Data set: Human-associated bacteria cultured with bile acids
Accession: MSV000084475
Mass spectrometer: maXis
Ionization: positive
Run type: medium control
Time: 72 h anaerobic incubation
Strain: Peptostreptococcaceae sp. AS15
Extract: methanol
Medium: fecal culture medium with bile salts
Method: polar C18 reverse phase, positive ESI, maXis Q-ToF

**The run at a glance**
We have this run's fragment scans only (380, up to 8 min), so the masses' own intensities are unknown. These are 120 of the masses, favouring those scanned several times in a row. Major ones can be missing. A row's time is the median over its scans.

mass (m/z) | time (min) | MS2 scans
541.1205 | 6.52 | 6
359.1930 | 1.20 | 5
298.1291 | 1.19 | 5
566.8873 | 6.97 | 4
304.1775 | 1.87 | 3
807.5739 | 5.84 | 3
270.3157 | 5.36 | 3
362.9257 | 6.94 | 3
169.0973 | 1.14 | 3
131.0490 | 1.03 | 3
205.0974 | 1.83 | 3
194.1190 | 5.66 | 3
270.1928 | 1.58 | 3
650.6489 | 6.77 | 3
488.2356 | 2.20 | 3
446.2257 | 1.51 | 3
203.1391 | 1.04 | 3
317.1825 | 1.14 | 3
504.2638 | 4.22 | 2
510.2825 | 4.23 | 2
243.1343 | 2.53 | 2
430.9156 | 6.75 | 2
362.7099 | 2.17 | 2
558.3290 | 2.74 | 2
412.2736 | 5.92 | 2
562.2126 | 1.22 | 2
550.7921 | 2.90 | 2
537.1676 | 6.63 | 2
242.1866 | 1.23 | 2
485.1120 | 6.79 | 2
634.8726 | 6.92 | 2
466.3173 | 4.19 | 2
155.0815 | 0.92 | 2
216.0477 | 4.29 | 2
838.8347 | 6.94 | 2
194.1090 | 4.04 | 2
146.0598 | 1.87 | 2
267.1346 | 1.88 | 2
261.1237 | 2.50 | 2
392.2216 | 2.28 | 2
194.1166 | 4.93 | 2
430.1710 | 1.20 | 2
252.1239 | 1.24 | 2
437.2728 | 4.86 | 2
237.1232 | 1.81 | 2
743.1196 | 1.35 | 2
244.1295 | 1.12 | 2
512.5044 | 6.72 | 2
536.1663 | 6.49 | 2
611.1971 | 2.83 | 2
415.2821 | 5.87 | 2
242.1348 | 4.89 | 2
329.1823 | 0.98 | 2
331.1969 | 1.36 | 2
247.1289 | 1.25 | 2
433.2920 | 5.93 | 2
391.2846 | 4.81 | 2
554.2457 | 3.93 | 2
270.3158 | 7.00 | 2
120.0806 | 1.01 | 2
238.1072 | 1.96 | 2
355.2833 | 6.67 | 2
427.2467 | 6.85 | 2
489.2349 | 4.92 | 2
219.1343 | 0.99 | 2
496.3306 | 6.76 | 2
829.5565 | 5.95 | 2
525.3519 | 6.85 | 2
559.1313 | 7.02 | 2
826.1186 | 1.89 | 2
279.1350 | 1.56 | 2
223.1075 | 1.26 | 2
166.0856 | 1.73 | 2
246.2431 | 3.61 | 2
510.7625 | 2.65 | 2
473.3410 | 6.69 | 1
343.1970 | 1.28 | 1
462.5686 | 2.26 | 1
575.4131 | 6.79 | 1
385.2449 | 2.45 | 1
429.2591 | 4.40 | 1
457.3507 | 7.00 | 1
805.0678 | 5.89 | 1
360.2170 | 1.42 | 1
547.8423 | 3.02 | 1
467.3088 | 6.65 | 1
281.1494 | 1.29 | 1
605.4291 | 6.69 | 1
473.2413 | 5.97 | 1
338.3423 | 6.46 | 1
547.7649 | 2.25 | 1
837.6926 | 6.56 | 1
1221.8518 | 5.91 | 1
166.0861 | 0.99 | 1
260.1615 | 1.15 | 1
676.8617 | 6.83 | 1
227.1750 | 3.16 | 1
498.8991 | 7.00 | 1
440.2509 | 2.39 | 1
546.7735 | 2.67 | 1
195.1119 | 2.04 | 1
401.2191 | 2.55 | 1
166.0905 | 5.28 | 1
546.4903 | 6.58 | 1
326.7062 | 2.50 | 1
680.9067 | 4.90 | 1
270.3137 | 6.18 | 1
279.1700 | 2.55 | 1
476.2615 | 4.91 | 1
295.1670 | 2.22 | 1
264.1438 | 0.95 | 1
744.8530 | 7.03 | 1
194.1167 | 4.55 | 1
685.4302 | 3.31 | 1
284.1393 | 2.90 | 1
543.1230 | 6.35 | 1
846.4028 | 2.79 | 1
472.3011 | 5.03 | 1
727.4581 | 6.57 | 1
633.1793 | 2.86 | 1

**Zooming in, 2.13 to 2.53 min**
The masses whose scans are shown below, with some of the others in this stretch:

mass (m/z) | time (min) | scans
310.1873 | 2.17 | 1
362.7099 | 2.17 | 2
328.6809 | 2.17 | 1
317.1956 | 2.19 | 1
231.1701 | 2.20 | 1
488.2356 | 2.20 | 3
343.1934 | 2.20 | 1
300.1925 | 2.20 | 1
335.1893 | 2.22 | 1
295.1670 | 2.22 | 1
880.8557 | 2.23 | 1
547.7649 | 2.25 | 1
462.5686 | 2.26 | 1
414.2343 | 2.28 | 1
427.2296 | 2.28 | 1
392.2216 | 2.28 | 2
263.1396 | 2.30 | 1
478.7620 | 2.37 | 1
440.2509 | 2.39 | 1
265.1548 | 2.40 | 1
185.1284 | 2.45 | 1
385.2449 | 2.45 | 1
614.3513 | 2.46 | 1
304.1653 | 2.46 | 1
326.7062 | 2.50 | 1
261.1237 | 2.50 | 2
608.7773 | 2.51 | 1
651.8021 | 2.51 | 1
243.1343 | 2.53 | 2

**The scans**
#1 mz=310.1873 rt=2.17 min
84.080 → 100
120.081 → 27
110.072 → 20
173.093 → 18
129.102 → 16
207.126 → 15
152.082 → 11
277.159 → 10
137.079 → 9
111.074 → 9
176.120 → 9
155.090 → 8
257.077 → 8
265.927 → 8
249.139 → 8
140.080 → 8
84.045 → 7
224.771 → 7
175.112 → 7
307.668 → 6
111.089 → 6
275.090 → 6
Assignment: Ranked ion formulas (unconfirmed): C14H24N5O3+ 0.23. Small ions: 152.082 C7H10N3O+, 120.081 C8H10N+, 84.080 C5H10N+, 84.045 C4H6NO+. Often a marker: 120.081 (phenylalanine immonium), 84.080 (lysine or pipecolate immonium); isomers are possible.

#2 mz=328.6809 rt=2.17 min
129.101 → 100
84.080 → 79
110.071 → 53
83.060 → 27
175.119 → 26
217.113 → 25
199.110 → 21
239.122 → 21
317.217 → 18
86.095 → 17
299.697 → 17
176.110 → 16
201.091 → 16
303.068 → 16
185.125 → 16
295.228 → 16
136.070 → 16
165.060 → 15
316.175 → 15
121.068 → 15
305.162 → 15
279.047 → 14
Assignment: Small ions: 110.071 C5H8N3+, 84.080 C5H10N+, 83.060 C4H7N2+. Often a marker: 110.071 (histidine immonium), 84.080 (lysine or pipecolate immonium); isomers are possible.

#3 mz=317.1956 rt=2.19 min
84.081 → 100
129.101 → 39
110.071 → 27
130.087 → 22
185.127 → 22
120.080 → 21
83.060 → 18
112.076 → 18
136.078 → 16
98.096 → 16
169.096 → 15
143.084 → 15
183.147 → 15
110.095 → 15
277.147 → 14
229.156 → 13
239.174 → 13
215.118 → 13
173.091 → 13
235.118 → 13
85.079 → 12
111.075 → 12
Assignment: Small ions: 130.087 C6H12NO2+, 120.080 C8H10N+, 112.076 C6H10NO+, 98.096 C6H12N+, 84.081 C5H10N+, 83.060 C4H7N2+. Often a marker: 120.080 (phenylalanine immonium), 84.081 (lysine or pipecolate immonium); isomers are possible.

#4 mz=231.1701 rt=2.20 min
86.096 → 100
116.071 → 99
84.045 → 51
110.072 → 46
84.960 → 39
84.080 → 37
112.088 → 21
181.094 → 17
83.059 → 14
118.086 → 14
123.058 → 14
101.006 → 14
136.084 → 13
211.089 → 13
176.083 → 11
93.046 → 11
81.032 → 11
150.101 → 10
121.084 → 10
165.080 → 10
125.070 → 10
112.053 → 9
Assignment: Tentative composition C11H23N2O3+. Confidence 0.57. Class: Carboxylic acids and derivatives.
Peak formulas, by exact mass: 84.045: C4H6NO+; 84.080: C5H10N+; 86.096: C5H12N+; 93.046: C5H5N2+; 116.071: C5H10NO2+; 118.086: C5H12NO2+; 125.070: C6H9N2O+

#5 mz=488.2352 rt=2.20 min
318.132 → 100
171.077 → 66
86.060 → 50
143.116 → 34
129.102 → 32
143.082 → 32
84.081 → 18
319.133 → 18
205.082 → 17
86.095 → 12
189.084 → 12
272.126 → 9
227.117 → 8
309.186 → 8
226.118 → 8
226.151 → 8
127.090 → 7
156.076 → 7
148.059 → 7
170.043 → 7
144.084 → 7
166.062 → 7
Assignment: Likely formula C20H33N5O9 ([M+H]+, ion C20H34N5O9+). Confidence 0.73.
Peak formulas, by exact mass: 84.081: C5H10N+; 86.060: C4H8NO+; 129.102: C6H13N2O+; 143.082: C6H11N2O2+; 156.076: C6H10N3O2+; 171.077: C7H11N2O3+; 205.082: C7H13N2O5+; 226.118: C10H16N3O3+; 226.151: C6H20N5O4+; 227.117: C14H15N2O+; 318.132: C14H22O8+•
Candidates for C20H33N5O9 [M+H]+, with the chance of each: CC(C)CC(NC(=O)CN)C(=O)N1CC(O)CC1C(=O)NCC(=O)NC(CCC(=O)O)C(=O)O 25%; CCC(C)C(NC(=O)CN)C(=O)N1CC(O)CC1C(=O)NCC(=O)NC(CCC(=O)O)C(=O)O (in silico) 3%; none of these 72%

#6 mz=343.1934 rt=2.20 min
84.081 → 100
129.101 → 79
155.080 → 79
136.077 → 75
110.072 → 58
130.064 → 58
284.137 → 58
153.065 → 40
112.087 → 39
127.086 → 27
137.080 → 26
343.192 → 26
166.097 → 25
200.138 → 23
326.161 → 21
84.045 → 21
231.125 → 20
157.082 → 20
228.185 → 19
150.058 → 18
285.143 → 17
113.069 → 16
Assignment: Small ions: 130.064 C9H8N+, 112.087 C5H10N3+, 84.081 C5H10N+, 84.045 C4H6NO+. Often a marker: 130.064 (indole methylene), 84.081 (lysine or pipecolate immonium), 84.045 (glutamate or glutamine fragment); isomers are possible.

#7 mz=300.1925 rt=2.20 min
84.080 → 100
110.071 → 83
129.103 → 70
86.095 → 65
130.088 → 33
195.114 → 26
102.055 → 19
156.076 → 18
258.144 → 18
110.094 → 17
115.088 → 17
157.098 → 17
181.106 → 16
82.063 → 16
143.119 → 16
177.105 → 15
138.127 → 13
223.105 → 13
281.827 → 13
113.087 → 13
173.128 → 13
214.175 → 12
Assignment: Tentative composition C14H26N3O4+. A better scan would help confirm this.

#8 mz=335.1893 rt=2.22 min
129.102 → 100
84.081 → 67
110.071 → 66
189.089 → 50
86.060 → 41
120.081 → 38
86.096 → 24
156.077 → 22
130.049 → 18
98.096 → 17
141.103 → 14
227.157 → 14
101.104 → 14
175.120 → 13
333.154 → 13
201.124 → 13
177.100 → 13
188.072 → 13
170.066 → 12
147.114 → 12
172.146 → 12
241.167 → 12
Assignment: Small ions: 130.049 C5H8NO3+, 120.081 C8H10N+, 110.071 C5H8N3+, 98.096 C6H12N+, 86.096 C5H12N+, 86.060 C4H8NO+, 84.081 C5H10N+. Often a marker: 120.081 (phenylalanine immonium), 110.071 (histidine immonium), 86.096 (leucine or isoleucine immonium); isomers are possible.

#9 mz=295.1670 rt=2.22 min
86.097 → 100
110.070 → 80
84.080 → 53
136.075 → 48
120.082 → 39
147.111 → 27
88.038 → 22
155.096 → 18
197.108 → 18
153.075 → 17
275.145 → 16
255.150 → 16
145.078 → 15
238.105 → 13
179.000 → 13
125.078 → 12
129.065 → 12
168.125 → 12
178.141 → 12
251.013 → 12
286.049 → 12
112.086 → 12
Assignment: The ion is C15H23N2O4+. A better scan would help confirm this. Much of the strong signal is not assigned to this ion.

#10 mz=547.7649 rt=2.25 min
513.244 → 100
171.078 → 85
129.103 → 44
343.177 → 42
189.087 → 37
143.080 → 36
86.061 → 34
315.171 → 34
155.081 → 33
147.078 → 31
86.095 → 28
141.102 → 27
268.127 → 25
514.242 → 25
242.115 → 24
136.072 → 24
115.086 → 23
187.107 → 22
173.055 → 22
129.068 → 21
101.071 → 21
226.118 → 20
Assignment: Small ions: 115.086 C5H11N2O+, 101.071 C4H9N2O+, 86.095 C5H12N+, 86.061 C4H8NO+. Often a marker: 86.095 (leucine or isoleucine immonium); isomers are possible.

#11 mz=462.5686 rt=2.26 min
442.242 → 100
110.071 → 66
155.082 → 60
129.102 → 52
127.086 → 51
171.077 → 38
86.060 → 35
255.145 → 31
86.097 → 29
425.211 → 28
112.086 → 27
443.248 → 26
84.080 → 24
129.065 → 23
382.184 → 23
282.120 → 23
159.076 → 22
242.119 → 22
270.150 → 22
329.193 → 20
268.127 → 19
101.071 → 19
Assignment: Small ions: 159.076 C6H11N2O3+, 129.102 C6H13N2O+, 112.086 C5H10N3+, 110.071 C5H8N3+, 101.071 C4H9N2O+, 86.097 C5H12N+, 86.060 C4H8NO+, 84.080 C5H10N+. Often a marker: 110.071 (histidine immonium), 86.097 (leucine or isoleucine immonium), 84.080 (lysine or pipecolate immonium); isomers are possible.

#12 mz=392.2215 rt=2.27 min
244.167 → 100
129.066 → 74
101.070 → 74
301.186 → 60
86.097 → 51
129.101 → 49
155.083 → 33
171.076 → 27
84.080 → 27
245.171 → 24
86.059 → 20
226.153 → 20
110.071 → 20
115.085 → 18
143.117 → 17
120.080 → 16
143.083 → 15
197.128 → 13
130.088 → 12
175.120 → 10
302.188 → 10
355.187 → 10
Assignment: Small ions: 171.076 C7H11N2O3+, 120.080 C8H10N+, 110.071 C5H8N3+, 101.070 C4H9N2O+, 86.097 C5H12N+, 86.059 C4H8NO+, 84.080 C5H10N+. Often a marker: 120.080 (phenylalanine immonium), 110.071 (histidine immonium), 86.097 (leucine or isoleucine immonium); isomers are possible.

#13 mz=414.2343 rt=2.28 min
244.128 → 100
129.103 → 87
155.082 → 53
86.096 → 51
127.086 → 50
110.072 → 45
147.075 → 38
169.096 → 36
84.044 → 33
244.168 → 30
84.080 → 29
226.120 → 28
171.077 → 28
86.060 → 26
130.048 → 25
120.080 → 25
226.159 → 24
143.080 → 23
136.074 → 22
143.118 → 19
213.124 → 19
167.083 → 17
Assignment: Likely formula C18H31N5O6 ([M+H]+, ion C18H32N5O6+). Confidence 0.89. Class: Polypeptides. A better scan would help confirm this.
Peak formulas, by exact mass: 84.044: C4H6NO+; 84.080: C5H10N+; 86.060: C4H8NO+; 86.096: C5H12N+; 110.072: C5H8N3+; 120.080: C8H10N+; 127.086: C6H11N2O+; 129.103: C6H13N2O+; 143.118: C7H15N2O+; 155.082: C7H11N2O2+; 171.077: C7H11N2O3+; 213.124: C10H17N2O3+; 226.159: C16H20N+; 244.128: C10H18N3O4+

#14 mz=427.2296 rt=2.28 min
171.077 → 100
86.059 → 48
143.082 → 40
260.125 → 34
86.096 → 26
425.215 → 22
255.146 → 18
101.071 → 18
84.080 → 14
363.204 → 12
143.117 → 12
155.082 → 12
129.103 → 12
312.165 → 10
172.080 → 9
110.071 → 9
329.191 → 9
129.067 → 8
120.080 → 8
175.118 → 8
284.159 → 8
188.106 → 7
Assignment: Ranked ion formulas (unconfirmed): C18H31N6O6+ 0.08. Small ions: 143.082 C6H11N2O2+, 129.103 C6H13N2O+, 120.080 C8H10N+, 110.071 C5H8N3+, 101.071 C4H9N2O+, 86.096 C5H12N+, 86.059 C4H8NO+. Often a marker: 86.096 (leucine or isoleucine immonium); isomers are possible.

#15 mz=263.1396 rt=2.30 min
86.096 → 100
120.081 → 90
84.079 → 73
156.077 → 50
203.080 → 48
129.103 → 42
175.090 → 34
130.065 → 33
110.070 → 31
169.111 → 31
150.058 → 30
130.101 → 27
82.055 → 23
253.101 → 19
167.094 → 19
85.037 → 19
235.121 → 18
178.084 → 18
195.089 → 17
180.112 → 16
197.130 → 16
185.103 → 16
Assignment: Tentative composition C14H19N2O3+.

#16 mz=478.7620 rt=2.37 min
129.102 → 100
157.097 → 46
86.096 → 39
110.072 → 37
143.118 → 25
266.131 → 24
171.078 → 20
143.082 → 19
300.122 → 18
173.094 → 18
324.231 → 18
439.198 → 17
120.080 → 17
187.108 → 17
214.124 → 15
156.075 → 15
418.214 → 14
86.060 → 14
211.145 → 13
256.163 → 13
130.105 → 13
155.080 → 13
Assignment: Small ions: 129.102 C6H13N2O+, 120.080 C8H10N+, 86.096 C5H12N+, 86.060 C4H8NO+. Often a marker: 120.080 (phenylalanine immonium), 86.096 (leucine or isoleucine immonium); isomers are possible.

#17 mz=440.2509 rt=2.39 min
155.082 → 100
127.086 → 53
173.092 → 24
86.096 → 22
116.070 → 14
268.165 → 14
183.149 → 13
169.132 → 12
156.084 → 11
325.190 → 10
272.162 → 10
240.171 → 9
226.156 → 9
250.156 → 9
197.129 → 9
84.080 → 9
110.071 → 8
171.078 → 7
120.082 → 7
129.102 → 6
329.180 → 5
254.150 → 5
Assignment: Tentatively CC(C)CC(NC(=O)C1CCCN1C(=O)CN)C(=O)NCC(=O)N1CCCC1C(=O)O or a related isomer (C20H33N5O6, [M+H]+). Confidence 0.51. Class: Polypeptides.
Peak formulas, by exact mass: 84.080: C5H10N+; 86.096: C5H12N+; 110.071: C5H8N3+; 116.070: C5H10NO2+; 127.086: C6H11N2O+; 129.102: C6H13N2O+; 155.082: C7H11N2O2+; 173.092: C7H13N2O3+; 183.149: C10H19N2O+; 197.129: C10H17N2O2+; 240.171: C12H22N3O2+; 254.150: C12H20N3O3+; 268.165: C13H22N3O3+
Candidates for C20H33N5O6 [M+H]+, with the chance of each: CC(C)CC(NC(=O)C1CCCN1C(=O)CN)C(=O)NCC(=O)N1CCCC1C(=O)O 39%; CCC(C)C(NC(=O)C1CCCN1C(=O)CN)C(=O)NCC(=O)N1CCCC1C(=O)O 15%; none of these 46%

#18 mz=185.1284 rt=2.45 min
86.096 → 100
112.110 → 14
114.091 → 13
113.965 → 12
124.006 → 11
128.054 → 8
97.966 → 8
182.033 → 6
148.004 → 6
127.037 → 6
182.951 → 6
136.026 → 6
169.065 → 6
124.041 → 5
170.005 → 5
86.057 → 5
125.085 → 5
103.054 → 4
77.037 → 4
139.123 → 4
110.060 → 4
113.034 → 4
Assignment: Likely formula C9H16N2O2 ([M+H]+, ion C9H17N2O2+). Confidence 0.71. Class: Carboxylic acids and derivatives.
Peak formulas, by exact mass: 86.096: C5H12N+; 103.054: C8H7+; 110.060: C6H8NO+; 113.034: C4H5N2O2+; 114.091: C6H12NO+; 139.123: C8H15N2+
Candidates for C9H16N2O2 [M+H]+, with the chance of each: 3-methyl-6-(2-methylpropyl)piperazine-2,5-dione, CC(C)CC1NC(=O)C(C)NC1=O 7%; 3-[(2S)-Butan-2-yl]-6-methylpiperazine-2,5-dione, CCC(C)C1NC(=O)C(C)NC1=O 5%; none of these 88%

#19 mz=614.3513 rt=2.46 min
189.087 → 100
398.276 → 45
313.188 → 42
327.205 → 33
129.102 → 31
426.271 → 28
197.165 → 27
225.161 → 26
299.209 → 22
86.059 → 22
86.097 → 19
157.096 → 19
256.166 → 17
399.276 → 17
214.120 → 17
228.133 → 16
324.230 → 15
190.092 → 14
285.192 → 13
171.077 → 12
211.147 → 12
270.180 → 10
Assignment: Likely formula C27H47N7O9 ([M+H]+, ion C27H48N7O9+). Confidence 0.88.
Peak formulas, by exact mass: 86.097: C5H12N+; 129.102: C6H13N2O+; 171.077: C7H11N2O3+; 189.087: C7H13N2O4+; 197.165: C11H21N2O+; 211.147: C16H19+; 228.133: C10H18N3O3+; 256.166: C12H22N3O3+; 285.192: C13H25N4O3+; 313.188: C14H25N4O4+

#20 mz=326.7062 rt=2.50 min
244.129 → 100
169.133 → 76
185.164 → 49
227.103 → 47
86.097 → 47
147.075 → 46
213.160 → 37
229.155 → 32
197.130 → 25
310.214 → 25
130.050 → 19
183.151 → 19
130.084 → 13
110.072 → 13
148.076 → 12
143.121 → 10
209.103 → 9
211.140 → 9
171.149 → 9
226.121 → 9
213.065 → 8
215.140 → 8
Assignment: Small ions: 86.097 C5H12N+. Often a marker: 86.097 (leucine or isoleucine immonium); isomers are possible.

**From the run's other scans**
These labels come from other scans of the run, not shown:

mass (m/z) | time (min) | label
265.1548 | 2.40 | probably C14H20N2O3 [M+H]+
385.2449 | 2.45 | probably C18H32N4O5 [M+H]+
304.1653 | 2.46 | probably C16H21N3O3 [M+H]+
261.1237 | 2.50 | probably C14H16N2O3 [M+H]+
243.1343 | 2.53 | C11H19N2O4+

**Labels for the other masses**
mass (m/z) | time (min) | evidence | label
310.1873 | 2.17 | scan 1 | no label
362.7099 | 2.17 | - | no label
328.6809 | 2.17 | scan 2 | no label
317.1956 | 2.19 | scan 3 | no label
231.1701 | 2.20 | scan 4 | tentatively C11H23N2O3+
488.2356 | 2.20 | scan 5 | probably C20H33N5O9 [M+H]+
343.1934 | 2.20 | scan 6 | no label
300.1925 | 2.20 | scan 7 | tentatively C14H26N3O4+
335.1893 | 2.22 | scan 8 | no label
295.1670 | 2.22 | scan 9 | probably C15H23N2O4+ (the spectrum may be mixed)
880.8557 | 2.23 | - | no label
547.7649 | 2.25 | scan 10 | no label
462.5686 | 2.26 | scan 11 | no label
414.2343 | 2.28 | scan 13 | probably C18H31N5O6 [M+H]+
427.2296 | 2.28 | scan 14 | no label
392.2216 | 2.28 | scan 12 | no label
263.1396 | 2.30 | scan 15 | tentatively C14H19N2O3+
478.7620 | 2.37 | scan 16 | no label
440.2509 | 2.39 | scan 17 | tentatively CC(C)CC(NC(=O)C1CCCN1C(=O)CN)C(=O)NCC(=O)N1CCCC1C(=O)O or an isomer, C20H33N5O6 [M+H]+
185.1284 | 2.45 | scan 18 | probably C9H16N2O2 [M+H]+
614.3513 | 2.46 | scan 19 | probably C27H47N7O9 [M+H]+
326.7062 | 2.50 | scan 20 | no label
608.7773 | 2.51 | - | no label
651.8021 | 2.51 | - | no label